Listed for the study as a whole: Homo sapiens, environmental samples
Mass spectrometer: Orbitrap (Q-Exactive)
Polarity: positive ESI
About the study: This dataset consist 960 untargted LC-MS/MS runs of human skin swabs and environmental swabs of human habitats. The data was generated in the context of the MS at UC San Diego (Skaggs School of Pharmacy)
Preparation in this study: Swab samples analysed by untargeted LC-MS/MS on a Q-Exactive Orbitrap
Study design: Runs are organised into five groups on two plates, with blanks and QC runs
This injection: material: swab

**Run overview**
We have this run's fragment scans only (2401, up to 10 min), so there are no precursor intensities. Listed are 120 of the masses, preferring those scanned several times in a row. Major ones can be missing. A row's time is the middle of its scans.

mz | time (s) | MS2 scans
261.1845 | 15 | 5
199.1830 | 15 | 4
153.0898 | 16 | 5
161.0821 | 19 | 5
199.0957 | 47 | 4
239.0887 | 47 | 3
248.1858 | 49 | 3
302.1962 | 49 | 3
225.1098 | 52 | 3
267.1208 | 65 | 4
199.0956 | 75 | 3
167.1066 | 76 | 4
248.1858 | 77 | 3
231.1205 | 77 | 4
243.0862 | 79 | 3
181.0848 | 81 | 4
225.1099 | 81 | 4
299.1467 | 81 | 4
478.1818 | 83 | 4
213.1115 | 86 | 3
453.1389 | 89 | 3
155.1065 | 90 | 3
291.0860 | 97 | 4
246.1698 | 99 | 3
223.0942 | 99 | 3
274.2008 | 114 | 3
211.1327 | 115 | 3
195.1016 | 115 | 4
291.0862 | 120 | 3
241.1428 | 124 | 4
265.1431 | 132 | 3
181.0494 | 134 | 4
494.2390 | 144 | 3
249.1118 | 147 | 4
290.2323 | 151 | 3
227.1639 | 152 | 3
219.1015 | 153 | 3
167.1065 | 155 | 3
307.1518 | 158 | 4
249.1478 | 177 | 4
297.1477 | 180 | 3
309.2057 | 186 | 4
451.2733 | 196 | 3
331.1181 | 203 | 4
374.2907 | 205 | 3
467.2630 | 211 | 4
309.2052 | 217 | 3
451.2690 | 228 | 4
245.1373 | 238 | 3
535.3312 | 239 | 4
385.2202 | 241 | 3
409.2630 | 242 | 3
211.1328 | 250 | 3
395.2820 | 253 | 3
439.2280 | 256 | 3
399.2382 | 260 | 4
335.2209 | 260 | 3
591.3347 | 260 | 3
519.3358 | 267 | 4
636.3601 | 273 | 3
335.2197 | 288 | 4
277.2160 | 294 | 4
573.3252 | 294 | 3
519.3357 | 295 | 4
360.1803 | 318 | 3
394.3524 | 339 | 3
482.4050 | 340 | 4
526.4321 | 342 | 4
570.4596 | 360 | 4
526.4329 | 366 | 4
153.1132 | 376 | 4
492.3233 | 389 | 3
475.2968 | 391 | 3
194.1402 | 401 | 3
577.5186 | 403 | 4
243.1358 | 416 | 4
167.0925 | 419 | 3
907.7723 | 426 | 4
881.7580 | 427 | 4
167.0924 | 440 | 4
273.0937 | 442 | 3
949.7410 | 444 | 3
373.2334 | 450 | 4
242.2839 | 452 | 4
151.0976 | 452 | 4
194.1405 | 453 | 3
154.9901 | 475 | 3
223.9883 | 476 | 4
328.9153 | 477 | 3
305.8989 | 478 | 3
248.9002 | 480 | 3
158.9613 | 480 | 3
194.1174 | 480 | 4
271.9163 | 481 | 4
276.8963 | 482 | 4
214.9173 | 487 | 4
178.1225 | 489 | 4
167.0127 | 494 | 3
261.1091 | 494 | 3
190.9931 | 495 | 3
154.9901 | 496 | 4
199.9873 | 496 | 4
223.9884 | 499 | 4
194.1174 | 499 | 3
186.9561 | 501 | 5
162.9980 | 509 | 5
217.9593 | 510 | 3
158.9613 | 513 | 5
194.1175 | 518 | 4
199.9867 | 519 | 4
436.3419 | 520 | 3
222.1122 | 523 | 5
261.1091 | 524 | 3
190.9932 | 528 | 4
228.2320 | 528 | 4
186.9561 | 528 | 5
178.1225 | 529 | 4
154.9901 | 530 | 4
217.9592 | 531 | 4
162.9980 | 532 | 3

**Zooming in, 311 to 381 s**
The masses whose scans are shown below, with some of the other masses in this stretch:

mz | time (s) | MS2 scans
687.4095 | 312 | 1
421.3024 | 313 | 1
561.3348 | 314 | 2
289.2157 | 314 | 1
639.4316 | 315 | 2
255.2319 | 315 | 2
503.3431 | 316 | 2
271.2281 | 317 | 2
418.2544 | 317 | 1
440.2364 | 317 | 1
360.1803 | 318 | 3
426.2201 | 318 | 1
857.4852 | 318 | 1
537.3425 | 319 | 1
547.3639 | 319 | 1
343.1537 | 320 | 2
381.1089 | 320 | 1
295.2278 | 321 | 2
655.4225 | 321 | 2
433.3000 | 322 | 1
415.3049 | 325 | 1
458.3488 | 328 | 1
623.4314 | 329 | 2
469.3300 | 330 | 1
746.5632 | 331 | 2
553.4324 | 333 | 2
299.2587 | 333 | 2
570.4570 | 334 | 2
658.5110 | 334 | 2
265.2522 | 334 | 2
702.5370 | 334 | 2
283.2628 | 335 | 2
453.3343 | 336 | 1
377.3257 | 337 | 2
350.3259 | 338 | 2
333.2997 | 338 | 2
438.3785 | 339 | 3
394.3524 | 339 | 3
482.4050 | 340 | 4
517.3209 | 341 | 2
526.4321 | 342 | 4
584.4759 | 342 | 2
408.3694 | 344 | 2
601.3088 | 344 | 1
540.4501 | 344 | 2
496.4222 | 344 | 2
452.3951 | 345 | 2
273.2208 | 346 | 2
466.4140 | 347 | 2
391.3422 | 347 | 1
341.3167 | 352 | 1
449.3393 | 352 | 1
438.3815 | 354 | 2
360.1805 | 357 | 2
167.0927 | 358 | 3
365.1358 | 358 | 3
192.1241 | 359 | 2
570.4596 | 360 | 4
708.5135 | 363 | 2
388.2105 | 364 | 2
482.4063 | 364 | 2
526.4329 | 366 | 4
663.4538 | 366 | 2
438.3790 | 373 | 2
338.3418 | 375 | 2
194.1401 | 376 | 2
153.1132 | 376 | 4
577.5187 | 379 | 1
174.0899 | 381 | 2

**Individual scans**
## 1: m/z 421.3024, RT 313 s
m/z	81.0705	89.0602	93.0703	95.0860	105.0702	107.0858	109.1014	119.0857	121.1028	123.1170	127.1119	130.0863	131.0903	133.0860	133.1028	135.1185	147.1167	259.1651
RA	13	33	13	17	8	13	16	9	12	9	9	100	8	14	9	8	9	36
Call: Small ions: 147.1167 C11H15+, 127.1119 C8H15O+, 123.1170 C9H15+, 119.0857 C9H11+, 109.1014 C8H13+, 107.0858 C8H11+, 105.0702 C8H9+, 95.0860 C7H11+, 93.0703 C7H9+, 89.0602 C4H9O2+, 81.0705 C6H9+.

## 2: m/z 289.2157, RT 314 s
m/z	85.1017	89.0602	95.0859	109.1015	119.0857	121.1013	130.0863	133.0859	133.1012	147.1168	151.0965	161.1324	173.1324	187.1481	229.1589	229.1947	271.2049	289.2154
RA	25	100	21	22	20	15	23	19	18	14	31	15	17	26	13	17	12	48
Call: Ion formula C19H29O2+; adduct and structure open.
Peaks: 85.1017: C6H13+; 95.0859: C7H11+; 109.1015: C8H13+; 119.0857: C9H11+; 147.1168: C11H15+; 161.1324: C12H17+; 173.1324: C13H17+; 187.1481: C14H19+; 229.1589: C16H21O+ loss of C3H8O; 229.1947: C17H25+ loss of C2H4O2; 271.2049: C19H27O+ loss of H2O; 289.2154: C19H29O2+ precursor

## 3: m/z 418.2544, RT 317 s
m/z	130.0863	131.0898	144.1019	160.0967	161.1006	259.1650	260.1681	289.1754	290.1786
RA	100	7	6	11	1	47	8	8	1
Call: Formula candidates: C21H41NO3PS+ 0.46; C19H36N3O7+ 0.35.

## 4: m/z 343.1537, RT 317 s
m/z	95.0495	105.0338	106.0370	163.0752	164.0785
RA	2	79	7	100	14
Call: Tentatively Di(propylene glycol) dibenzoate, CC(COCC(C)OC(=O)c1ccccc1)OC(=O)c1ccccc1 (C20H22O5, [M+H]+).
Chance of each structure for C20H22O5 [M+H]+: Di(propylene glycol) dibenzoate, CC(COCC(C)OC(=O)c1ccccc1)OC(=O)c1ccccc1 (61%); 2-(2-benzoyloxypropoxy)propyl benzoate, CC(COC(=O)c1ccccc1)OCC(C)OC(=O)c1ccccc1 (11%); 3-(3-benzoyloxypropoxy)propyl benzoate, O=C(OCCCOCCCOC(=O)c1ccccc1)c1ccccc1 (10%); 2-(1-benzoyloxypropan-2-yloxy)propyl benzoate, CC(COC(=O)c1ccccc1)OC(C)COC(=O)c1ccccc1 (9%); other (9%)
Peaks: 105.0338: C7H5O+; 163.0752: C10H11O2+

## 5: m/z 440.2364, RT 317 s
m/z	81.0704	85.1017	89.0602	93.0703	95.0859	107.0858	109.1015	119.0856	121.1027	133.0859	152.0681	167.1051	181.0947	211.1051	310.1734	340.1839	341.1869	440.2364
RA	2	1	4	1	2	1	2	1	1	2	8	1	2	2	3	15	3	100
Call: Small ions: 119.0856 C9H11+, 109.1015 C8H13+, 107.0858 C8H11+, 95.0859 C7H11+, 93.0703 C7H9+, 89.0602 C4H9O2+, 85.1017 C6H13+, 81.0704 C6H9+.

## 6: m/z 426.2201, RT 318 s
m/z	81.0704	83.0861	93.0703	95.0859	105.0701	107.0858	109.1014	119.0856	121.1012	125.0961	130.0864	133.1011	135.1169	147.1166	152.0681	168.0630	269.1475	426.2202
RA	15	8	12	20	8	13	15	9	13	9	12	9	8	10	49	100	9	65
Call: Small ions: 147.1166 C11H15+, 135.1169 C10H15+, 130.0864 C6H12NO2+, 119.0856 C9H11+, 109.1014 C8H13+, 107.0858 C8H11+, 105.0701 C8H9+, 95.0859 C7H11+, 93.0703 C7H9+, 83.0861 C6H11+, 81.0704 C6H9+.

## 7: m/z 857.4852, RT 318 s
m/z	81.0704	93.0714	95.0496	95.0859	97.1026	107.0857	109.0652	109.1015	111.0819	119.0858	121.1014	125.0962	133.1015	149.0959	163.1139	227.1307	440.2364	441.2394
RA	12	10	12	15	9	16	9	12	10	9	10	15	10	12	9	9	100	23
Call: Small ions: 119.0858 C9H11+, 109.1015 C8H13+, 109.0652 C7H9O+, 107.0857 C8H11+, 95.0859 C7H11+, 95.0496 C6H7O+, 81.0704 C6H9+.

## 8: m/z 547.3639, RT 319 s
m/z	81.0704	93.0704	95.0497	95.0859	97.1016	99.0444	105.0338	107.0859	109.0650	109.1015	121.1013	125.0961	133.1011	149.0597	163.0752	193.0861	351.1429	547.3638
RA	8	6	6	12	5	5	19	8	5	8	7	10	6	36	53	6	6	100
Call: C30H52NaO7+; most likely C30H52O7 as [M+Na]+. No structure assigned.
Chance of each structure for C30H52O7 [M+Na]+: CC(CO)C1CCC(C)(C2CCC(C)(C3CCC(C4(C)CCC(C5(C)CCC(C(C)(C)O)O5)O4)O3)O2)O1 (6%); CC(C)(O)C=CCC(C)(O)C1CCC(C)(C2CCC(C3(C)CCC(C(C)(O)CC=CC(C)(C)O)O3)O2)O1 (5%); CC(C)(O)C1CCC(C)(C2CCC(C)(C3CCC(C4(C)CCC(C5(C)CCC(C(C)(C)O)O5)O4)O3)O2)O1 (4%); other (85%)
Peaks: 81.0704: C6H9+; 93.0704: C7H9+; 95.0497: C6H7O+; 95.0859: C7H11+; 97.1016: C7H13+; 99.0444: C5H7O2+; 105.0338: C7H5O+; 107.0859: C8H11+; 109.0650: C7H9O+; 109.1015: C8H13+; 149.0597: C9H9O2+; 163.0752: C10H11O2+; 193.0861: C11H13O3+; 351.1429: C16H24NaO7+; 547.3638: C30H52NaO7+ precursor

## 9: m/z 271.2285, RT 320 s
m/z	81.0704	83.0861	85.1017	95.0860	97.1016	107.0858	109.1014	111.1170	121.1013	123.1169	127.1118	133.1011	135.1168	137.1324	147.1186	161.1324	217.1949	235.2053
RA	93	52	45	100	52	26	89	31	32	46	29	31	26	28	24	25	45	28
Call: C16H31O3+; most likely C16H30O3 as [M+H]+. No structure assigned.
Peaks: 81.0704: C6H9+; 83.0861: C6H11+; 85.1017: C6H13+; 95.0860: C7H11+; 97.1016: C7H13+; 107.0858: C8H11+; 109.1014: C8H13+; 111.1170: C8H15+; 123.1169: C9H15+; 127.1118: C8H15O+; 135.1168: C10H15+; 137.1324: C10H17+; 217.1949: C16H25+ loss of 3 H2O; 235.2053: C16H27O+ loss of 2 H2O

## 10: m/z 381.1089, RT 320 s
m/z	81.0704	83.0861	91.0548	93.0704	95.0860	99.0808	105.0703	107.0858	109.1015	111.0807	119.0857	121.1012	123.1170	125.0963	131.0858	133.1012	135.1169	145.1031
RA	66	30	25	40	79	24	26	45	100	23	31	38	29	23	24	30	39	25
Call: Elutes with scan 4, and the two masses fit one molecule, C20H22O5, as [M+H]+ there and [M+K]+ here. Without that clue: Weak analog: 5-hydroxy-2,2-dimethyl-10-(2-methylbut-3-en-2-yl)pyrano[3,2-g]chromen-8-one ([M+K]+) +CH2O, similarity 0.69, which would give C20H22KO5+. Formula candidates: C20H17N2O6+ 0.08. Small ions: 135.1169 C10H15+, 131.0858 C10H11+, 123.1170 C9H15+, 119.0857 C9H11+, 111.0807 C7H11O+, 109.1015 C8H13+, 107.0858 C8H11+, 105.0703 C8H9+, 99.0808 C6H11O+, 95.0860 C7H11+, 93.0704 C7H9+, 91.0548 C7H7+, 83.0861 C6H11+, 81.0704 C6H9+.

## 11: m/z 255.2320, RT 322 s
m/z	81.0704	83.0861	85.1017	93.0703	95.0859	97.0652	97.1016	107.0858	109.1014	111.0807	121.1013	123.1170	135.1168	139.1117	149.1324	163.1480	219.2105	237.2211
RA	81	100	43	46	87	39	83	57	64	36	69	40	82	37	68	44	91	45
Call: Ion formula C16H31O2+; adduct and structure open. Class: Fatty Acyls.
Peaks: 81.0704: C6H9+; 83.0861: C6H11+; 85.1017: C6H13+; 93.0703: C7H9+; 95.0859: C7H11+; 97.0652: C6H9O+; 97.1016: C7H13+; 107.0858: C8H11+; 109.1014: C8H13+; 111.0807: C7H11O+; 123.1170: C9H15+; 135.1168: C10H15+; 139.1117: C9H15O+; 219.2105: C16H27+ loss of 2 H2O; 237.2211: C16H29O+ loss of H2O

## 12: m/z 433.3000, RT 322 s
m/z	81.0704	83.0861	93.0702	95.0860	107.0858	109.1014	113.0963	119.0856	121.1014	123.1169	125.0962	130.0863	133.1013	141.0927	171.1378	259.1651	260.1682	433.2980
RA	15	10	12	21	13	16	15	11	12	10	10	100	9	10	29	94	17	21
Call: Small ions: 123.1169 C9H15+, 119.0856 C9H11+, 113.0963 C7H13O+, 109.1014 C8H13+, 107.0858 C8H11+, 95.0860 C7H11+, 93.0702 C7H9+, 83.0861 C6H11+, 81.0704 C6H9+.

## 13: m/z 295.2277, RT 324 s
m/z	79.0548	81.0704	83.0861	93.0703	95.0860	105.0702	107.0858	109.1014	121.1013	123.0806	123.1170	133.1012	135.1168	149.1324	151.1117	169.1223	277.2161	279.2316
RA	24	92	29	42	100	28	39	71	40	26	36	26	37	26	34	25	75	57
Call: Ion formula C18H31O3+; adduct and structure open.
Peaks: 79.0548: C6H7+; 81.0704: C6H9+; 83.0861: C6H11+; 93.0703: C7H9+; 95.0860: C7H11+; 105.0702: C8H9+; 107.0858: C8H11+; 109.1014: C8H13+; 123.1170: C9H15+; 135.1168: C10H15+; 149.1324: C11H17+; 151.1117: C10H15O+; 169.1223: C10H17O2+; 277.2161: C18H29O2+ loss of H2O

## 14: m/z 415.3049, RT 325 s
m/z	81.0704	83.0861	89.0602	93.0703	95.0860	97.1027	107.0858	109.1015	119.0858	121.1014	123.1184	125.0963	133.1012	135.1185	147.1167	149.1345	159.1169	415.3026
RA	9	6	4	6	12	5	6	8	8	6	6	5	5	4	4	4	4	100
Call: C21H44NaO6+; most likely C21H44O6 as [M+Na]+. No structure assigned. This ion alone may not settle the call.
Peaks: 81.0704: C6H9+; 83.0861: C6H11+; 93.0703: C7H9+; 95.0860: C7H11+; 107.0858: C8H11+; 109.1015: C8H13+; 119.0858: C9H11+; 147.1167: C11H15+; 159.1169: C12H15+; 415.3026: C21H44NaO6+ precursor

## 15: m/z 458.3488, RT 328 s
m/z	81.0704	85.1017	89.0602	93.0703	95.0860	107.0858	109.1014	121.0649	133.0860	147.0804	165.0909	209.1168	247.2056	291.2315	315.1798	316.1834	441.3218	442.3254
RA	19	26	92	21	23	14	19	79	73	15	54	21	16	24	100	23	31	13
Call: C25H48NO6+; most likely C25H44O6 as [M+NH4]+. No structure assigned.
Chance of each structure for C25H44O6 [M+NH4]+: CCCCCCC(C)(C)c1ccc(OCCOCCOCCOCCOCCO)cc1 (28%); CCCCCCCCCc1ccc(OCCOCCOCCOCCOCCO)cc1 (14%); other (58%)
Peaks: 81.0704: C6H9+; 85.1017: C6H13+; 93.0703: C7H9+; 95.0860: C7H11+; 107.0858: C8H11+; 109.1014: C8H13+; 121.0649: C8H9O+; 147.0804: C10H11O+; 165.0909: C10H13O2+; 209.1168: C12H17O3+; 247.2056: C17H27O+; 315.1798: C16H27O6+; 441.3218: C25H45O6+ loss of NH3

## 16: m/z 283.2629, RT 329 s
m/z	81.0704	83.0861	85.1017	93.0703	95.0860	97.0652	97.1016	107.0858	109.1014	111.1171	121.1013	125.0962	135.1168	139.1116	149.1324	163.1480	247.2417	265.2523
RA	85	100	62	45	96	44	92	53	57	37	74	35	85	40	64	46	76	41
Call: Ion formula C18H35O2+; adduct and structure open.
Peaks: 81.0704: C6H9+; 83.0861: C6H11+; 85.1017: C6H13+; 93.0703: C7H9+; 95.0860: C7H11+; 97.0652: C6H9O+; 97.1016: C7H13+; 107.0858: C8H11+; 109.1014: C8H13+; 111.1171: C8H15+; 135.1168: C10H15+; 139.1116: C9H15O+; 149.1324: C11H17+; 247.2417: C18H31+ loss of 2 H2O; 265.2523: C18H33O+ loss of H2O

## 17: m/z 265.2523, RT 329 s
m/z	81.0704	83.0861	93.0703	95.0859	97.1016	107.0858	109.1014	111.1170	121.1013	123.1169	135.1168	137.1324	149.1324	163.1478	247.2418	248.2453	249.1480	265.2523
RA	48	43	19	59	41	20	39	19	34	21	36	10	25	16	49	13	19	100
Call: Ion formula C18H33O+; adduct and structure open.
Peaks: 81.0704: C6H9+; 83.0861: C6H11+; 93.0703: C7H9+; 95.0859: C7H11+; 97.1016: C7H13+; 107.0858: C8H11+; 109.1014: C8H13+; 111.1170: C8H15+; 123.1169: C9H15+; 135.1168: C10H15+; 137.1324: C10H17+; 149.1324: C11H17+; 163.1478: C12H19+; 247.2418: C18H31+ loss of H2O; 265.2523: C18H33O+ precursor

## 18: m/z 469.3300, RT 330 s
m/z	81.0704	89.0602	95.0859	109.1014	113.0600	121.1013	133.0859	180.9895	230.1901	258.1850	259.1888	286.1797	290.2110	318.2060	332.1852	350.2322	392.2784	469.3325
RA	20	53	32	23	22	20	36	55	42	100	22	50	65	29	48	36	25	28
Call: Small ions: 113.0600 C6H9O2+, 109.1014 C8H13+, 95.0859 C7H11+, 89.0602 C4H9O2+, 81.0704 C6H9+.

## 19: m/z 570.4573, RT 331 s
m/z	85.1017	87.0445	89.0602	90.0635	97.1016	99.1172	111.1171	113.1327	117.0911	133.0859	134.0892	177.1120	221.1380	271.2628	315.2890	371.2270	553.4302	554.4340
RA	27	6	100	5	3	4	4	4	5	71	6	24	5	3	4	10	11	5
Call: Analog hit: Polidocanol | CCCCCCCCCCCCOCCOCCOCCOCCOCCOCCOCCOCCOCCO | [M+NH4]+ | delta -30.0106 | -CH2O. 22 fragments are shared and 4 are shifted. Formula C29H60O9, [M+NH4]+. The formula is firmer than the structure.
Peaks: 85.1017: C6H13+; 87.0445: C4H7O2+; 89.0602: C4H9O2+; 97.1016: C7H13+; 99.1172: C7H15+; 111.1171: C8H15+; 113.1327: C8H17+; 117.0911: C6H13O2+; 177.1120: C8H17O4+; 221.1380: C10H21O5+; 271.2628: C17H35O2+; 371.2270: C16H35O9+; 553.4302: C29H61O9+ loss of NH3

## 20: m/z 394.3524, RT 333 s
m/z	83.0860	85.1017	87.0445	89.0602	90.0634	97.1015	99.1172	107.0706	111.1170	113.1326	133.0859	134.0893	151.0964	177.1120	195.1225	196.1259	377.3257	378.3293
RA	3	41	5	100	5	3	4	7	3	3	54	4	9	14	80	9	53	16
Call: C21H48NO5+; most likely C21H44O5 as [M+NH4]+. No structure assigned.
Peaks: 85.1017: C6H13+; 87.0445: C4H7O2+; 99.1172: C7H15+; 107.0706: C4H11O3+; 151.0964: C6H15O4+; 195.1225: C8H19O5+; 377.3257: C21H45O5+ loss of NH3

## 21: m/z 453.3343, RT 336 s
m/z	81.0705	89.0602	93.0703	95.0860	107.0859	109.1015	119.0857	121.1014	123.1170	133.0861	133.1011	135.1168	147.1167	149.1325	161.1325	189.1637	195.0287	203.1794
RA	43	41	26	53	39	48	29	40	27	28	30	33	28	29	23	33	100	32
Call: Ion formula C30H45O3+; adduct and structure open.
Peaks: 81.0705: C6H9+; 93.0703: C7H9+; 95.0860: C7H11+; 107.0859: C8H11+; 109.1015: C8H13+; 119.0857: C9H11+; 123.1170: C9H15+; 135.1168: C10H15+; 147.1167: C11H15+; 149.1325: C11H17+; 161.1325: C12H17+; 189.1637: C14H21+; 203.1794: C15H23+

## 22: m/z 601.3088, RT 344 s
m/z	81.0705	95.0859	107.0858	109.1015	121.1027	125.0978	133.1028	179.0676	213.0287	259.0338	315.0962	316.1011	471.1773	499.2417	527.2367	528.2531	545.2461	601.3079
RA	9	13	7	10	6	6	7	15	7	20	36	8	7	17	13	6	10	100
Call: Losses from the precursor: C4H8 to 545.2461. Small ions: 109.1015 C8H13+, 107.0858 C8H11+, 95.0859 C7H11+, 81.0705 C6H9+.

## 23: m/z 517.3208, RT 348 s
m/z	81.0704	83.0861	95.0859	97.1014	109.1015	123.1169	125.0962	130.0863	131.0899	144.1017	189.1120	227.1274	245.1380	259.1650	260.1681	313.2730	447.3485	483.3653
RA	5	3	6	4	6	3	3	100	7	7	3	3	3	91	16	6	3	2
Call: The ion at 259.1650 would be the monomer if this is a proton-bound dimer. Small ions: 109.1015 C8H13+, 95.0859 C7H11+, 81.0704 C6H9+.

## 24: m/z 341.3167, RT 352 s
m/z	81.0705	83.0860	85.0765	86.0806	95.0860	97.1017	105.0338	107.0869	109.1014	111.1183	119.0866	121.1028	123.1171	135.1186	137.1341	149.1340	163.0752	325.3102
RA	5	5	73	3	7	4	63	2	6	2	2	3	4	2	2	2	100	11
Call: C20H41N2O2+; most likely C20H40N2O2 as [M+H]+. No structure assigned.
Chance of each structure for C20H40N2O2 [M+H]+: CCCCCCCCCCCCCCCC(=O)NCCCC(N)=O (in silico) (16%); other (84%)
Peaks: 81.0705: C6H9+; 83.0860: C6H11+; 85.0765: C4H9N2+; 95.0860: C7H11+; 97.1017: C7H13+; 105.0338: C7H5O+; 109.1014: C8H13+; 123.1171: C9H15+

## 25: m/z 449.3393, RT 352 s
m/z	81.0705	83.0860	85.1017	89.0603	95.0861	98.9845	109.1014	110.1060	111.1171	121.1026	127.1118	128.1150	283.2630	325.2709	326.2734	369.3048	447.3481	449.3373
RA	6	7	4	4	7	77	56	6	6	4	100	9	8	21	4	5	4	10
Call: Ion formula probably C24H50O5P+.
Peaks: 81.0705: C6H9+; 83.0860: C6H11+; 85.1017: C6H13+; 95.0861: C7H11+; 98.9845: H4O4P+; 109.1014: C8H13+; 111.1171: C8H15+; 127.1118: C8H15O+; 283.2630: C18H35O2+; 449.3373: C24H50O5P+ precursor

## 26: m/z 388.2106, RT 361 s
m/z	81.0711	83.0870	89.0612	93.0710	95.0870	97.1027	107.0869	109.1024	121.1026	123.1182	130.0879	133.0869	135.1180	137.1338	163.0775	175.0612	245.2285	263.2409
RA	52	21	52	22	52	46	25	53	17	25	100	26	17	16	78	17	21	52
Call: Ion formula probably C22H30NO5+. This scan alone may not settle the call.

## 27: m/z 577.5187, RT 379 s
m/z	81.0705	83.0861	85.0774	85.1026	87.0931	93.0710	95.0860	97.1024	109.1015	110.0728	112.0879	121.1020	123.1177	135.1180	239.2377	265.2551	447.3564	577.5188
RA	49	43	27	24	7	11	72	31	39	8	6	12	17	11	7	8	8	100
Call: Ion formula probably C37H69O4+.
Peaks: 81.0705: C6H9+; 83.0861: C6H11+; 93.0710: C7H9+; 95.0860: C7H11+; 109.1015: C8H13+; 123.1177: C9H15+; 135.1180: C10H15+; 239.2377: C16H31O+; 577.5188: C37H69O4+ precursor

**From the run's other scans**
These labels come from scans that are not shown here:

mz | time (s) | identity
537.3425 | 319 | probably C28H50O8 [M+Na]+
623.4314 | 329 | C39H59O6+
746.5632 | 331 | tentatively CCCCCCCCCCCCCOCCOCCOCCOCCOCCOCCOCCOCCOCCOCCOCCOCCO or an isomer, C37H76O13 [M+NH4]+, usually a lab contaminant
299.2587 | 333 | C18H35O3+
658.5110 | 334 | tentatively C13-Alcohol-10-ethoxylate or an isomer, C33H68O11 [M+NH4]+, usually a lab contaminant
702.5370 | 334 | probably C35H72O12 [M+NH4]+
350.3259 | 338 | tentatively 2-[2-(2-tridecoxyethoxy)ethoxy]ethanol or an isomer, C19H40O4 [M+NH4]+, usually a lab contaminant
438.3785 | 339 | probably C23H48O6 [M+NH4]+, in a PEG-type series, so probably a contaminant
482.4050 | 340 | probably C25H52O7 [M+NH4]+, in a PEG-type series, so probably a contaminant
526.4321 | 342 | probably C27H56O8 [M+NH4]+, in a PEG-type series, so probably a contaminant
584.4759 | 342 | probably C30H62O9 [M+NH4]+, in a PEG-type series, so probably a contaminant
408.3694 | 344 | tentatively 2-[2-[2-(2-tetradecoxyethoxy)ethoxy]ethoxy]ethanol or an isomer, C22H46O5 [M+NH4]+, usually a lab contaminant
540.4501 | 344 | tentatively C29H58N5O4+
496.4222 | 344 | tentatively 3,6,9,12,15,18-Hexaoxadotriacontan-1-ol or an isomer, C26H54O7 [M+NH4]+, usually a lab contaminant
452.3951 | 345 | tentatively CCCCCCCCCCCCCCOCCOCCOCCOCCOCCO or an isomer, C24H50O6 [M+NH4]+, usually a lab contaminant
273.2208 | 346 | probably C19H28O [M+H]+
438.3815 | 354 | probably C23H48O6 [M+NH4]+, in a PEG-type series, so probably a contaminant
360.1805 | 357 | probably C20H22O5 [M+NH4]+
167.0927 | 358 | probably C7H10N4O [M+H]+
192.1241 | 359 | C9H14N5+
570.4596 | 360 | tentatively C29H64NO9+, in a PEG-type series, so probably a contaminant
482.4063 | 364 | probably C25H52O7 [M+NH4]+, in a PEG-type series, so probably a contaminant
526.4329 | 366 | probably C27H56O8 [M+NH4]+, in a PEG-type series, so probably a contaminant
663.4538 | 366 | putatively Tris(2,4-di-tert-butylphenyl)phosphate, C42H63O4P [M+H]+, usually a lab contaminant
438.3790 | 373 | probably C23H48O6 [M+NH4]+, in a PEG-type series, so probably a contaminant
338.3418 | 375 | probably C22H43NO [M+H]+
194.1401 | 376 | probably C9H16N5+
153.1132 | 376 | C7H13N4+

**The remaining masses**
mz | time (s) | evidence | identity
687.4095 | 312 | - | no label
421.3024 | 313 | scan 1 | no label
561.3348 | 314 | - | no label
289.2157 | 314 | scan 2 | C19H29O2+
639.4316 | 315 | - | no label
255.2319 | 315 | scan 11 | C16H31O2+
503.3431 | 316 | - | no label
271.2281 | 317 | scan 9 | probably C16H30O3 [M+H]+
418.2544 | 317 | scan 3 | no label
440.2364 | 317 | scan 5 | no label
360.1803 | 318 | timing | probably [M+NH4]+ of the molecule that gives 343.1537 (tentatively Di(propylene glycol) dibenzoate), usually a lab contaminant
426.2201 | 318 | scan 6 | no label
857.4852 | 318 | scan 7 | no label
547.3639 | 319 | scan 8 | probably C30H52O7 [M+Na]+
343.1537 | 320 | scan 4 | tentatively Di(propylene glycol) dibenzoate, C20H22O5 [M+H]+, usually a lab contaminant
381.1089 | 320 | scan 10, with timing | probably [M+K]+ of the molecule that gives 343.1537 (tentatively Di(propylene glycol) dibenzoate), usually a lab contaminant
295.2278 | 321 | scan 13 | C18H31O3+
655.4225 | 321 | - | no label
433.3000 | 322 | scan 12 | no label
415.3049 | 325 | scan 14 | probably C21H44O6 [M+Na]+
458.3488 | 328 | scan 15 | probably C25H44O6 [M+NH4]+, in a PEG-type series, so probably a contaminant
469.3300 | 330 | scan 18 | no label
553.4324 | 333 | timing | probably [M+H]+ of the molecule that gives 570.4570 (C29H60O9), in a PEG-type series, so probably a contaminant
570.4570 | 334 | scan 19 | probably C29H60O9 [M+NH4]+, in a PEG-type series, so probably a contaminant
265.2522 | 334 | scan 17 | C18H33O+
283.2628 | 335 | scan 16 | C18H35O2+
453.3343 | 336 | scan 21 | C30H45O3+
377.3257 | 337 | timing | probably [M+H]+ of the molecule that gives 394.3524 (C21H44O5), in a PEG-type series, so probably a contaminant
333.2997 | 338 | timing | probably [M+H]+ of the molecule that gives 350.3259 (tentatively 2-[2-(2-tridecoxyethoxy)ethoxy]ethanol or an isomer), usually a lab contaminant
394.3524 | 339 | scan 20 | probably C21H44O5 [M+NH4]+, in a PEG-type series, so probably a contaminant
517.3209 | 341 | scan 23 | no label
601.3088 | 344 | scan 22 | no label
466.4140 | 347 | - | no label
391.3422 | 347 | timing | probably [M+H]+ of the molecule that gives 408.3694 (C22H46O5), usually a lab contaminant
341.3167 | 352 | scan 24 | probably C20H40N2O2 [M+H]+
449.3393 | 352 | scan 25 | tentatively C24H50O5P+
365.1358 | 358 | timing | probably [M+Na]+ of the molecule that gives 360.1805 (C20H22O5)
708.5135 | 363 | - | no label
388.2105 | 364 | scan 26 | tentatively C22H30NO5+
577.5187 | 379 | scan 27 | tentatively C37H69O4+
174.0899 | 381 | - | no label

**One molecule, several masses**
- At 320 s, 3 masses probably come from one molecule, tentatively Di(propylene glycol) dibenzoate (C20H22O5), usually a lab contaminant: 343.1537 [M+H]+, 360.1803 [M+NH4]+ and 381.1089 [M+K]+.
- At 334 s, 2 masses probably come from one molecule, C29H60O9, in a PEG-type series, so probably a contaminant: 570.4570 [M+NH4]+ and 553.4324 [M+H]+.
- At 338 s, 2 masses probably come from one molecule, tentatively 2-[2-(2-tridecoxyethoxy)ethoxy]ethanol or an isomer (C19H40O4), usually a lab contaminant: 350.3259 [M+NH4]+ and 333.2997 [M+H]+.
- At 339 s, 2 masses probably come from one molecule, C21H44O5, in a PEG-type series, so probably a contaminant: 394.3524 [M+NH4]+ and 377.3257 [M+H]+.
- At 344 s, 2 masses probably come from one molecule, tentatively 2-[2-[2-(2-tetradecoxyethoxy)ethoxy]ethoxy]ethanol or an isomer (C22H46O5), usually a lab contaminant: 408.3694 [M+NH4]+ and 391.3422 [M+H]+.
- At 357 s, 2 masses probably come from one molecule, C20H22O5: 360.1805 [M+NH4]+ and 365.1358 [M+Na]+.